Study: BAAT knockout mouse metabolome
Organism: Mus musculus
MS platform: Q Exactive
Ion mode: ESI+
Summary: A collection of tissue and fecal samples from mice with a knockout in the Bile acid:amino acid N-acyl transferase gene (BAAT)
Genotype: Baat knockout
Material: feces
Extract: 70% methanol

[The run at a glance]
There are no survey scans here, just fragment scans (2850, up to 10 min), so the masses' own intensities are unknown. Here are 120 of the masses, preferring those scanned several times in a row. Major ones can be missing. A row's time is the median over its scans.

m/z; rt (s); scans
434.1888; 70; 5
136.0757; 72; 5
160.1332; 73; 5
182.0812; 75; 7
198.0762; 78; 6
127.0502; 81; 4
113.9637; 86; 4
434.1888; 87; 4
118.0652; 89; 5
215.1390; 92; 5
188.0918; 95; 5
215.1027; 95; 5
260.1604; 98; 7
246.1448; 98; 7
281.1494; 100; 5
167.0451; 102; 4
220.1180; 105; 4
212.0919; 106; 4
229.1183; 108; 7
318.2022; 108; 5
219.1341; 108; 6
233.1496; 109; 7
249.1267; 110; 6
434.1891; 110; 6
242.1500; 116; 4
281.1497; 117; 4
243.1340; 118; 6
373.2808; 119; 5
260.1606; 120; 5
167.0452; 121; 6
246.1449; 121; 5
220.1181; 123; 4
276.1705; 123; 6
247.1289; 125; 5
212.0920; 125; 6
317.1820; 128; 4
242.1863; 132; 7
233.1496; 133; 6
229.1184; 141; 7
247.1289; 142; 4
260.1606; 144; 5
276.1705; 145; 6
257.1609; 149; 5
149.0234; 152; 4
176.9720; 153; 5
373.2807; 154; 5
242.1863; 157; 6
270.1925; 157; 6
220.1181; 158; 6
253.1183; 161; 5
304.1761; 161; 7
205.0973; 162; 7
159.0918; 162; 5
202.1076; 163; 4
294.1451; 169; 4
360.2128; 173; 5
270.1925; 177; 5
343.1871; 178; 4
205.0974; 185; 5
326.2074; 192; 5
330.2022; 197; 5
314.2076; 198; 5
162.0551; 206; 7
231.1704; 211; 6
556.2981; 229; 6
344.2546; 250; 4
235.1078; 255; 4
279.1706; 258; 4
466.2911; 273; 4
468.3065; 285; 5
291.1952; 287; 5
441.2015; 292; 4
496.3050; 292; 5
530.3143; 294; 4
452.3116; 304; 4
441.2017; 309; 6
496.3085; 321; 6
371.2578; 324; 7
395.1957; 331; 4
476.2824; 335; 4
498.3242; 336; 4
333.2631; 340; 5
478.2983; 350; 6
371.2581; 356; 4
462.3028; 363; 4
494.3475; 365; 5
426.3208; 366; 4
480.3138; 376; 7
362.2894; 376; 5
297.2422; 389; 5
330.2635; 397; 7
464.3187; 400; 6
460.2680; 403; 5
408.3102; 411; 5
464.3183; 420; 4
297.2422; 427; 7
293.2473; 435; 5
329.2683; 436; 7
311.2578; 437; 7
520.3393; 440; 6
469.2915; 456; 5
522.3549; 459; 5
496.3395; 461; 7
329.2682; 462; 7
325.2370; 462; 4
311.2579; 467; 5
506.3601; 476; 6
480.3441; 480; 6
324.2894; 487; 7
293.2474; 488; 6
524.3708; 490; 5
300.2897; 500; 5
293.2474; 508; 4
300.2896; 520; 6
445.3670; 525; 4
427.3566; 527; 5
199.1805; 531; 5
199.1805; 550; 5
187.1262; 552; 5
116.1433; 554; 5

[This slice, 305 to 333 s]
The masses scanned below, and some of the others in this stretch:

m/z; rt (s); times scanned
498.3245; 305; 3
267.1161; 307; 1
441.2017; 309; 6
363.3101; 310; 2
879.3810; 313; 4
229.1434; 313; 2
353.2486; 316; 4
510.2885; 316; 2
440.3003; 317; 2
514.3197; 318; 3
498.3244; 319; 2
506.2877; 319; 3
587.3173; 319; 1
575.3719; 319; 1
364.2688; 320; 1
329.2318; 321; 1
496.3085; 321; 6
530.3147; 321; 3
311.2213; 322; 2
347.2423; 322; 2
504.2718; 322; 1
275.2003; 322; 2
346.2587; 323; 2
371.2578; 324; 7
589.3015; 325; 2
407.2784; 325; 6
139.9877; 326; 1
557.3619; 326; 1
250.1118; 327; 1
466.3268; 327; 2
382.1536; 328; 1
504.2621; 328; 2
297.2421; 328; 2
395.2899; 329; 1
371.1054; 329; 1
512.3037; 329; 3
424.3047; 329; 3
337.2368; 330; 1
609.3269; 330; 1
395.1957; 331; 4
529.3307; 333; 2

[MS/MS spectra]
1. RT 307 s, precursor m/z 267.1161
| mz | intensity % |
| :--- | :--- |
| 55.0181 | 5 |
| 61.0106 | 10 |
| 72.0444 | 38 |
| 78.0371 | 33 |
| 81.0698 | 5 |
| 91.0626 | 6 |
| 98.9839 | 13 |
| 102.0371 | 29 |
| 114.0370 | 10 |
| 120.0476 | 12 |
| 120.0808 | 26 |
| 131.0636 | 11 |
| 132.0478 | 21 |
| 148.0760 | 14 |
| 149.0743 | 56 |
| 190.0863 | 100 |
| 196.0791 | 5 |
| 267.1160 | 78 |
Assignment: Ion formula C13H19N2O2S+; adduct and structure open.
Peak assignments:
- 55.0181 C3H3O+
- 61.0106 C2H5S+
- 72.0444 C3H6NO+
- 78.0371 C2H8NS+
- 81.0698 C6H9+
- 102.0371 C4H8NS+
- 114.0370 C5H8NS+
- 120.0476 C4H10NOS+
- 120.0808 C8H10N+
- 131.0636 C5H11N2S+
- 132.0478 C5H10NOS+
- 148.0760 C9H10NO+
- 149.0743 C5H13N2OS+
- 190.0863 C11H12NO2+
- 196.0791 C10H14NOS+
- 267.1160 C13H19N2O2S+ (precursor)

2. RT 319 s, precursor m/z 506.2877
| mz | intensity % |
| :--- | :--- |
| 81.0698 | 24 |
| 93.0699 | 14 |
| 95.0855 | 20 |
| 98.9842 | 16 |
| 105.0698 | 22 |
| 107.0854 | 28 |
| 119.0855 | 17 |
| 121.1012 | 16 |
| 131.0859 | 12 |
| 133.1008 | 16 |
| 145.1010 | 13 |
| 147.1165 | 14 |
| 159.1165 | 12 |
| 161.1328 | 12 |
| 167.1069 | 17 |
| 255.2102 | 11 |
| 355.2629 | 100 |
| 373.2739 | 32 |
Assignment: Ion formula probably C24H45NO8P+. A better scan would help confirm this.
Peak assignments:
- 81.0698 C6H9+
- 93.0699 C7H9+
- 95.0855 C7H11+
- 98.9842 H4O4P+
- 105.0698 C8H9+
- 107.0854 C8H11+
- 119.0855 C9H11+
- 121.1012 C9H13+
- 131.0859 C10H11+
- 133.1008 C10H13+
- 145.1010 C11H13+
- 147.1165 C11H15+
- 159.1165 C12H15+
- 161.1328 C12H17+
- 167.1069 C10H15O2+
- 255.2102 C19H27+

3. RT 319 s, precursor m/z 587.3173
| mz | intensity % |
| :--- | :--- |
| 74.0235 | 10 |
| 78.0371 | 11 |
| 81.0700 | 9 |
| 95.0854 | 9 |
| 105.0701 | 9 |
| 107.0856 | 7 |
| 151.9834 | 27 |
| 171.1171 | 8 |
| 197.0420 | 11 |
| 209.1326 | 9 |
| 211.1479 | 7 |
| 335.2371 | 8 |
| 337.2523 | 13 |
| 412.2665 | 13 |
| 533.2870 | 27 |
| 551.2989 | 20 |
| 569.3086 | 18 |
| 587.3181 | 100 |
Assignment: Ion formula probably C31H48NaO9+. A better scan would help confirm this.
Peak assignments:
- 81.0700 C6H9+
- 95.0854 C7H11+
- 105.0701 C8H9+
- 107.0856 C8H11+
- 171.1171 C13H15+
- 197.0420 C7H10NaO5+
- 209.1326 C16H17+
- 211.1479 C16H19+
- 335.2371 C24H31O+
- 337.2523 C24H33O+
- 569.3086 C31H46NaO8+
- 587.3181 C31H48NaO9+ (precursor)

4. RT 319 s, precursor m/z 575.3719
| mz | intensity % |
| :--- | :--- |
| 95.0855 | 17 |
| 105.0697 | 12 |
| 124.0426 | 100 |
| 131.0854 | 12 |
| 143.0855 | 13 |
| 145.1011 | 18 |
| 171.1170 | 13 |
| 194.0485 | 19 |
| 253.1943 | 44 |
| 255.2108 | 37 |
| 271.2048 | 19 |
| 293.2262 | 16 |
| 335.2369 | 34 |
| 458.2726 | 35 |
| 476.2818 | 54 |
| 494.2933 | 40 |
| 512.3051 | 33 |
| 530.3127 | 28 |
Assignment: Tentative formulas, best first: C29H55N2O7S+, score 0.60. If C29H55N2O7S+: fragments: 530.3127 C27H48NO7S+, 512.3051 C27H46NO6S+, 494.2933 C27H44NO5S+, 476.2818 C27H42NO4S+, 458.2726 C27H40NO3S+, 335.2369 C16H35N2O3S+, 271.2048 C19H27O+, 255.2108 C19H27+, 253.1943 C19H25+, 194.0485 C6H12NO4S+, 171.1170 C13H15+, 145.1011 C11H13+, 143.0855 C11H11+, 131.0854 C10H11+, 124.0426 C3H10NO2S+, 105.0697 C8H9+, 95.0855 C7H11+. Precursor loses C2H7N to 530.3127.

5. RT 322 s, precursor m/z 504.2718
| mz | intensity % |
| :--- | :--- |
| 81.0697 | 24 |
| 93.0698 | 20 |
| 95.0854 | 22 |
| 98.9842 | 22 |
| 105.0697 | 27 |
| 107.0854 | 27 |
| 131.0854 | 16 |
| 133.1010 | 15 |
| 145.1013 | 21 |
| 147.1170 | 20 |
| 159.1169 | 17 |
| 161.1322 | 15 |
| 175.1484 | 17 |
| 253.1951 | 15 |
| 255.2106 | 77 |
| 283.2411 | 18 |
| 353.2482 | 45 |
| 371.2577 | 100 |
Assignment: Tentative formulas, best first: C24H43NO8P+, score 0.45. Small ions: 161.1322 C12H17+, 159.1169 C12H15+, 147.1170 C11H15+, 145.1013 C11H13+, 133.1010 C10H13+, 131.0854 C10H11+, 107.0854 C8H11+, 105.0697 C8H9+, 95.0854 C7H11+, 93.0698 C7H9+, 81.0697 C6H9+.

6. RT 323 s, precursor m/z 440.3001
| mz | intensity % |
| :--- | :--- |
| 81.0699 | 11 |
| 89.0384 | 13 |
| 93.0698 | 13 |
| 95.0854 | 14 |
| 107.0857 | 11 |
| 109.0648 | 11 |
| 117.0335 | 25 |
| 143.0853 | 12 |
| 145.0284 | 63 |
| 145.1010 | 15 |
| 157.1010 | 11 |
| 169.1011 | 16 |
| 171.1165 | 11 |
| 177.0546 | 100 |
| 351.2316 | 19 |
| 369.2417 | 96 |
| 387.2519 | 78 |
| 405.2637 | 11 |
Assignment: C24H42NO6+; most likely C24H38O6 as [M+NH4]+. No structure assigned. Class: Steroids and steroid derivatives. A better scan would help confirm this.
Candidates for C24H38O6 [M+NH4]+, with the chance of each:
- CC(CCC(=O)O)C1CCC2C3C(O)CC4CC(O)CCC4(C)C3C(=O)C(O)C12C 0.07
- CC(CCC(=O)O)C1CCC2C3C(O)CC4CC(O)CCC4(C)C3CC(=O)OC12C 0.05
- CC(CCC(=O)O)C1CCC2C3C(O)C(=O)C4CC(O)CCC4(C)C3CC(O)C12C 0.03
- CC(CC(O)C(=O)O)C1CCC2C3C(O)CC4CC(=O)CCC4(C)C3CC(O)C12C (in silico) 0.03
- CC(CCC(=O)O)C1CCC2C3C(O)CC4CC(O)CCC4(C)C3(O)CC(=O)C12C 0.03
- something else 0.79
Peak assignments:
- 81.0699 C6H9+
- 89.0384 C7H5+
- 93.0698 C7H9+
- 95.0854 C7H11+
- 107.0857 C8H11+
- 109.0648 C7H9O+
- 117.0335 C8H5O+
- 143.0853 C11H11+
- 145.0284 C9H5O2+
- 145.1010 C11H13+
- 157.1010 C12H13+
- 169.1011 C13H13+
- 171.1165 C13H15+
- 177.0546 C10H9O3+
- 351.2316 C24H31O2+
- 369.2417 C24H33O3+
- 387.2519 C24H35O4+
- 405.2637 C24H37O5+

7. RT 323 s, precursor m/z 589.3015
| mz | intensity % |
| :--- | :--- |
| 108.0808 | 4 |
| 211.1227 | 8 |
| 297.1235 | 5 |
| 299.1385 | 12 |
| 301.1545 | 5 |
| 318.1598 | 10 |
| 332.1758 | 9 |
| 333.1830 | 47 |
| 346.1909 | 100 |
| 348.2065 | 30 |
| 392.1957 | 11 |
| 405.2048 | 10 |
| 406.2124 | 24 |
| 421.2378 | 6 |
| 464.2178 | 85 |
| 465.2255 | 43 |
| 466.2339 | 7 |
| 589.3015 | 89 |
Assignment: C33H41N4O6+; most likely C33H40N4O6 as [M+H]+. No structure assigned. Class: Tetrapyrroles and derivatives.
Candidates for C33H40N4O6 [M+H]+, with the chance of each:
- CC=C1C(=CC2=NC(=Cc3[nH]c(CC4NC(=O)C(CC)=C4C)c(C)c3CCC(=O)O)C(CCC(=O)O)=C2C)NC(=O)C1C (in silico) 0.10
- something else 0.90
Peak assignments:
- 108.0808 C7H10N+
- 211.1227 C14H15N2+
- 297.1235 C17H17N2O3+
- 299.1385 C17H19N2O3+
- 301.1545 C17H21N2O3+
- 318.1598 C20H20N3O+
- 332.1758 C21H22N3O+
- 333.1830 C21H23N3O+•
- 346.1909 C22H24N3O+
- 348.2065 C22H26N3O+
- 392.1957 C23H26N3O3+
- 405.2048 C26H29O4+
- 406.2124 C24H28N3O3+
- 464.2178 C26H30N3O5+
- 466.2339 C26H32N3O5+
- 589.3015 C33H41N4O6+ (precursor)

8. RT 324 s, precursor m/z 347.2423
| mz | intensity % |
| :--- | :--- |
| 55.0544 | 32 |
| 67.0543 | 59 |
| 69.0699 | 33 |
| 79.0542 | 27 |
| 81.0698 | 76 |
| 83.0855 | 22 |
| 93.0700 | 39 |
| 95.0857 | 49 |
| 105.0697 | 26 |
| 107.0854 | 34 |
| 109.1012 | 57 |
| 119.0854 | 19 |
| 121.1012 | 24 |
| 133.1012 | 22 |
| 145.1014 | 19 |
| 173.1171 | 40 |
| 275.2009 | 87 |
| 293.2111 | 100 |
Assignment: Precursor loses 3 H2O to 293.2111. Small ions: 173.1171 C9H17O3+, 145.1014 C11H13+, 133.1012 C10H13+, 121.1012 C9H13+, 119.0854 C9H11+, 109.1012 C8H13+, 107.0854 C8H11+, 105.0697 C8H9+, 95.0857 C7H11+, 93.0700 C7H9+, 83.0855 C6H11+, 81.0698 C6H9+, 79.0542 C6H7+, 69.0699 C5H9+, 67.0543 C5H7+, 55.0544 C4H7+.

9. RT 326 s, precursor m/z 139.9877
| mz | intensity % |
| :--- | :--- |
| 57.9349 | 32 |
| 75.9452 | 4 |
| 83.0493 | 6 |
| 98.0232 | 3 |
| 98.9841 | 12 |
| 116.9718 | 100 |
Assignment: Likely inorganic or metal-containing ion.

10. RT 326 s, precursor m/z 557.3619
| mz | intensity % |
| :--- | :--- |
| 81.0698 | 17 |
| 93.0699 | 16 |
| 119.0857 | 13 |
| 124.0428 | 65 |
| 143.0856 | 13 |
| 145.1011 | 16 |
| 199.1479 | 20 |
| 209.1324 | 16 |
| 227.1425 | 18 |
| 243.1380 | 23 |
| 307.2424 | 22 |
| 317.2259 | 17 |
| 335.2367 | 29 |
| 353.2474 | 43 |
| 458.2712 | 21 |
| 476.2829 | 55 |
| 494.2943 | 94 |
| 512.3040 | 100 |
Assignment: Tentative formulas, best first: C29H53N2O6S+, score 0.43. Precursor loses C2H7N to 512.3040. Small ions: 145.1011 C11H13+, 143.0856 C11H11+, 119.0857 C9H11+, 93.0699 C7H9+, 81.0698 C6H9+.

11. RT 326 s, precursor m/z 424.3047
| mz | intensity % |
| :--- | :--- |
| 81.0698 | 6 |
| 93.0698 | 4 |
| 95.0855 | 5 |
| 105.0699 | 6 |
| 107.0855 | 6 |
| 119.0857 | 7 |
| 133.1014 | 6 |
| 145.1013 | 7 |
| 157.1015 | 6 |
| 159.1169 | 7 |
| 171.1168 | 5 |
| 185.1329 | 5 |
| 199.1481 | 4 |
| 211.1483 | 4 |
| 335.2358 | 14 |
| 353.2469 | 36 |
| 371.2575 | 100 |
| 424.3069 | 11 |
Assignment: [M+NH4]+ of 3-Dehydrocholic acid (C24H38O5); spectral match. CC(CCC(=O)O)C1CCC2C3C(O)CC4CC(=O)CCC4(C)C3CC(O)C12C. Belongs to Steroids and steroid derivatives.
Peak assignments:
- 81.0698 C6H9+
- 93.0698 C7H9+
- 95.0855 C7H11+
- 105.0699 C8H9+
- 107.0855 C8H11+
- 119.0857 C9H11+
- 133.1014 C10H13+
- 145.1013 C11H13+
- 157.1015 C12H13+
- 159.1169 C12H15+
- 171.1168 C13H15+
- 185.1329 C14H17+
- 199.1481 C15H19+
- 211.1483 C16H19+
- 335.2358 C24H31O+
- 353.2469 C24H33O2+
- 371.2575 C24H35O3+
- 424.3069 C24H42NO5+ (precursor)

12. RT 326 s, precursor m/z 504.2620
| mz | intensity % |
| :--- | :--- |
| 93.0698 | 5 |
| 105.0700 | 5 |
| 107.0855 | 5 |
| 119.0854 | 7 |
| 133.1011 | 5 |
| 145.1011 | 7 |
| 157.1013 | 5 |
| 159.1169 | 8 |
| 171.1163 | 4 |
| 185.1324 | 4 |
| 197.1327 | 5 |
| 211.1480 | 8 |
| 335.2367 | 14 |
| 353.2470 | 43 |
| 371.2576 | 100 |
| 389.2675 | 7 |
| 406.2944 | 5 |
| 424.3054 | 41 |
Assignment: Ion formula C24H42NO8S+; adduct and structure open. Much of the strong signal is not assigned to this ion.

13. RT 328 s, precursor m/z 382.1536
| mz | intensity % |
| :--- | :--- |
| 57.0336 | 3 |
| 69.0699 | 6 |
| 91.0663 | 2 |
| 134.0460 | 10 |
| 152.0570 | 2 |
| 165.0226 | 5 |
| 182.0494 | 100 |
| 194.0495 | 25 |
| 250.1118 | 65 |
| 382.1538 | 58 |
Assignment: Likely CSc1nc(NCC=C(C)C)c2ncn(C3OC(CO)C(O)C3O)c2n1 (C16H23N5O4S, [M+H]+). Class: Purine nucleosides.
Candidates for C16H23N5O4S [M+H]+, with the chance of each:
- CSc1nc(NCC=C(C)C)c2ncn(C3OC(CO)C(O)C3O)c2n1 0.78
- something else 0.22
Peak assignments:
- 69.0699 C5H9+ (*CC=C(C)C)
- 134.0460 C5H4N5+
- 165.0226 C6H5N4S+
- 182.0494 C6H8N5S+
- 194.0495 C7H8N5S+
- 250.1118 C11H16N5S+ (*n1cnc2c(NCC=C(C)C)nc(SC)nc21)
- 382.1538 C16H24N5O4S+ (precursor)

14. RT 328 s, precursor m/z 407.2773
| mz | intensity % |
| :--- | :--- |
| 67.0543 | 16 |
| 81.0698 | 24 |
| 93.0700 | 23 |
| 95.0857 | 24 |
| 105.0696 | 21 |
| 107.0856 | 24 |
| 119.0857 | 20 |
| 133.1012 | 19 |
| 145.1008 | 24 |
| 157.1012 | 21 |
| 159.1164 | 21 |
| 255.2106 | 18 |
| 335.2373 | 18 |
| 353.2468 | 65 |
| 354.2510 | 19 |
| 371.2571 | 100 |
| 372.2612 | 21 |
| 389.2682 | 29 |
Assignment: Elutes with scan 11, and the two masses fit one molecule, C24H38O5, as [M+NH4]+ there and [M+H]+ here. So this ion is probably C24H39O5+.
Candidates for C24H38O5 [M+H]+, with the chance of each:
- CC(CCC(=O)O)C1CCC2C3C(=O)C(O)C4CC(O)CCC4(C)C3CCC12C 0.05
- 3alpha,12beta-Dihydroxy-11-oxo-5beta-cholan-24-oic Acid, CC(CCC(=O)O)C1CCC2C3CCC4CC(O)CCC4(C)C3C(=O)C(O)C12C 0.04
- CC(CCC(=O)O)C1CCC2C3C(=O)CC4CC(O)CCC4(C)C3C(O)CC12C 0.03
- CC12CCC(O)CC1C(=O)CC1C2CCC2(C)C(C(CO)CCC(=O)O)CCC12 (in silico) 0.03
- something else 0.85
Peak assignments:
- 67.0543 C5H7+
- 81.0698 C6H9+
- 93.0700 C7H9+
- 95.0857 C7H11+
- 105.0696 C8H9+
- 107.0856 C8H11+
- 119.0857 C9H11+
- 133.1012 C10H13+
- 145.1008 C11H13+
- 157.1012 C12H13+
- 159.1164 C12H15+
- 255.2106 C19H27+
- 335.2373 C24H31O+
- 353.2468 C24H33O2+
- 371.2571 C24H35O3+
- 389.2682 C24H37O4+

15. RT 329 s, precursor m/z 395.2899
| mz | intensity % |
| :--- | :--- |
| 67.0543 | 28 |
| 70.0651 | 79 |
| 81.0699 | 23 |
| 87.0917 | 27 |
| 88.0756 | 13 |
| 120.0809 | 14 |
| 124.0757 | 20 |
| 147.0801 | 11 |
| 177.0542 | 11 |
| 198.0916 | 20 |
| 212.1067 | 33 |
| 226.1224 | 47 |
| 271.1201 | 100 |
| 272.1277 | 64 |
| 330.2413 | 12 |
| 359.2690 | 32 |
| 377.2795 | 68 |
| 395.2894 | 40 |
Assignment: Ion formula probably C22H39N2O4+.
Peak assignments:
- 67.0543 C5H7+
- 70.0651 C4H8N+
- 81.0699 C6H9+
- 87.0917 C4H11N2+
- 88.0756 C4H10NO+
- 120.0809 C8H10N+
- 124.0757 C7H10NO+
- 147.0801 C10H11O+
- 177.0542 C10H9O3+
- 198.0916 C13H12NO+
- 212.1067 C14H14NO+
- 359.2690 C22H35N2O2+
- 377.2795 C22H37N2O3+
- 395.2894 C22H39N2O4+ (precursor)

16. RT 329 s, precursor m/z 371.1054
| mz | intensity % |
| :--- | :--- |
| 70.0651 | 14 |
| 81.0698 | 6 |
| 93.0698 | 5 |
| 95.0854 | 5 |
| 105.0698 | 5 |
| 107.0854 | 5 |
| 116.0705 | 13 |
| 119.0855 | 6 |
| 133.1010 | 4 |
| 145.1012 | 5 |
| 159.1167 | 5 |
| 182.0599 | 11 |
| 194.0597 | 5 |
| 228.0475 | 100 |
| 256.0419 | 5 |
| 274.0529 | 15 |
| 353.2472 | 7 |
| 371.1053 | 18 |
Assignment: Ion formula probably C19H19N2O4S+. Class: Carboxylic acids and derivatives.
Peak assignments:
- 70.0651 C4H8N+
- 81.0698 C6H9+
- 93.0698 C7H9+
- 95.0854 C7H11+
- 105.0698 C8H9+
- 107.0854 C8H11+
- 116.0705 C5H10NO2+
- 119.0855 C9H11+
- 133.1010 C10H13+
- 145.1012 C11H13+
- 159.1167 C12H15+
- 182.0599 C12H8NO+
- 194.0597 C13H8NO+
- 228.0475 C13H10NOS+
- 256.0419 C14H10NO2S+
- 274.0529 C14H12NO3S+
- 371.1053 C19H19N2O4S+ (precursor)

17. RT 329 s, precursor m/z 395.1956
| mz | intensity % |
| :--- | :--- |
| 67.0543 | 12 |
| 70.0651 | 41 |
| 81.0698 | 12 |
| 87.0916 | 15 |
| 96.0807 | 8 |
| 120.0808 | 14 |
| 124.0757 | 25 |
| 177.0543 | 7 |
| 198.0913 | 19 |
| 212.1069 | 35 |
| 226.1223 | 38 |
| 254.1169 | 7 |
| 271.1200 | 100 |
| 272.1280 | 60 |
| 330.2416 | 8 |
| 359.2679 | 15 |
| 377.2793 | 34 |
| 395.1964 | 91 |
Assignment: C23H27N2O4+; most likely C23H26N2O4 as [M+H]+. No structure assigned. Class: Cinnamic acids and derivatives. A better scan would help confirm this.
Candidates for C23H26N2O4 [M+H]+, with the chance of each:
- COc1cc(C=CC(=O)N(CCCCN)C(=O)C=Cc2ccccc2)ccc1O (in silico) 0.08
- COc1cc(C=CC(O)=NCCCCNC(=O)C=Cc2ccccc2)ccc1O (in silico) 0.04
- something else 0.88
Peak assignments:
- 67.0543 C5H7+
- 70.0651 C4H8N+
- 81.0698 C6H9+
- 87.0916 C4H11N2+
- 96.0807 C6H10N+
- 120.0808 C8H10N+
- 124.0757 C7H10NO+
- 177.0543 C10H9O3+
- 198.0913 C13H12NO+
- 212.1069 C14H14NO+
- 226.1223 C15H16NO+
- 254.1169 C16H16NO2+
- 271.1200 C16H17NO3+•
- 272.1280 C16H18NO3+
- 395.1964 C23H27N2O4+ (precursor)

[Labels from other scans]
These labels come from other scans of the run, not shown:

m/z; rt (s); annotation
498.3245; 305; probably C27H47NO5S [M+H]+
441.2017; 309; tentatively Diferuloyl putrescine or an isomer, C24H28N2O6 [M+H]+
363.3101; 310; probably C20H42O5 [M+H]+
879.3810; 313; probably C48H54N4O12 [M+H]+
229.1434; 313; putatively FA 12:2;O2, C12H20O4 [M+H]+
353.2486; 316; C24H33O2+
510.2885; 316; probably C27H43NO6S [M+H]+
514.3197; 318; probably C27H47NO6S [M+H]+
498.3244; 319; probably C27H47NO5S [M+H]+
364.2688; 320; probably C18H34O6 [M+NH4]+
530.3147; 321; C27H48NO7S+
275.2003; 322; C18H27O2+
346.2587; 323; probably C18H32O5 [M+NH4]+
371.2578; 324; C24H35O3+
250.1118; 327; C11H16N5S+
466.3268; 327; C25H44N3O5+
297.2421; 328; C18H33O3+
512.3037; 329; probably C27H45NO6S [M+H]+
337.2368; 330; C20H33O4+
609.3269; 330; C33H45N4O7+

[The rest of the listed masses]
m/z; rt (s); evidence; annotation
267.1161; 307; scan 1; C13H19N2O2S+
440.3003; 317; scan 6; probably C24H38O6 [M+NH4]+
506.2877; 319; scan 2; tentatively C24H45NO8P+
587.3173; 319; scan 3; tentatively C31H48NaO9+
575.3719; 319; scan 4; unknown
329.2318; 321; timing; probably [M+H-H2O]+ of the molecule that gives 364.2688 (C18H34O6)
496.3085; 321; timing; probably [M+H-H2O]+ of the molecule that gives 514.3197 (C27H47NO6S)
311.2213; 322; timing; probably [M+H-2H2O]+ of the molecule that gives 364.2688 (C18H34O6)
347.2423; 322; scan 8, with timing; probably [M+H]+ of the molecule that gives 364.2688 (C18H34O6)
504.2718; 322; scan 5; unknown
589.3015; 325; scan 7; probably C33H40N4O6 [M+H]+
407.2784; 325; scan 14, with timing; probably [M+H]+ of the molecule that gives 424.3047 (putatively 3-Dehydrocholic acid)
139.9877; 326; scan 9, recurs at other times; probably an inorganic or metal-containing ion (perhaps background, or a peak's tail)
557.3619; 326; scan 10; unknown
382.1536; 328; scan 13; likely CSc1nc(NCC=C(C)C)c2ncn(C3OC(CO)C(O)C3O)c2n1, C16H23N5O4S [M+H]+
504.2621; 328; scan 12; probably C24H42NO8S+ (the spectrum may be mixed)
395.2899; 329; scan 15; tentatively C22H39N2O4+
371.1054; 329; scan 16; tentatively C19H19N2O4S+
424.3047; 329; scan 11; putatively 3-Dehydrocholic acid, C24H38O5 [M+NH4]+
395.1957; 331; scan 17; probably C23H26N2O4 [M+H]+
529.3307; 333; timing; probably [M+NH4]+ of the molecule that gives 512.3037 (C27H45NO6S)

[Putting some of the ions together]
- At 318 s, 2 masses probably come from one molecule, C27H47NO6S: 514.3197 [M+H]+ and 496.3085 [M+H-H2O]+.
- At 320 s, 4 masses probably come from one molecule, C18H34O6: 364.2688 [M+NH4]+, 347.2423 [M+H]+, 329.2318 [M+H-H2O]+ and 311.2213 [M+H-2H2O]+.
- At 329 s, 2 masses probably come from one molecule, C27H45NO6S: 512.3037 [M+H]+ and 529.3307 [M+NH4]+.
- At 329 s, 2 masses probably come from one molecule, putatively 3-Dehydrocholic acid (C24H38O5): 424.3047 [M+NH4]+ and 407.2784 [M+H]+.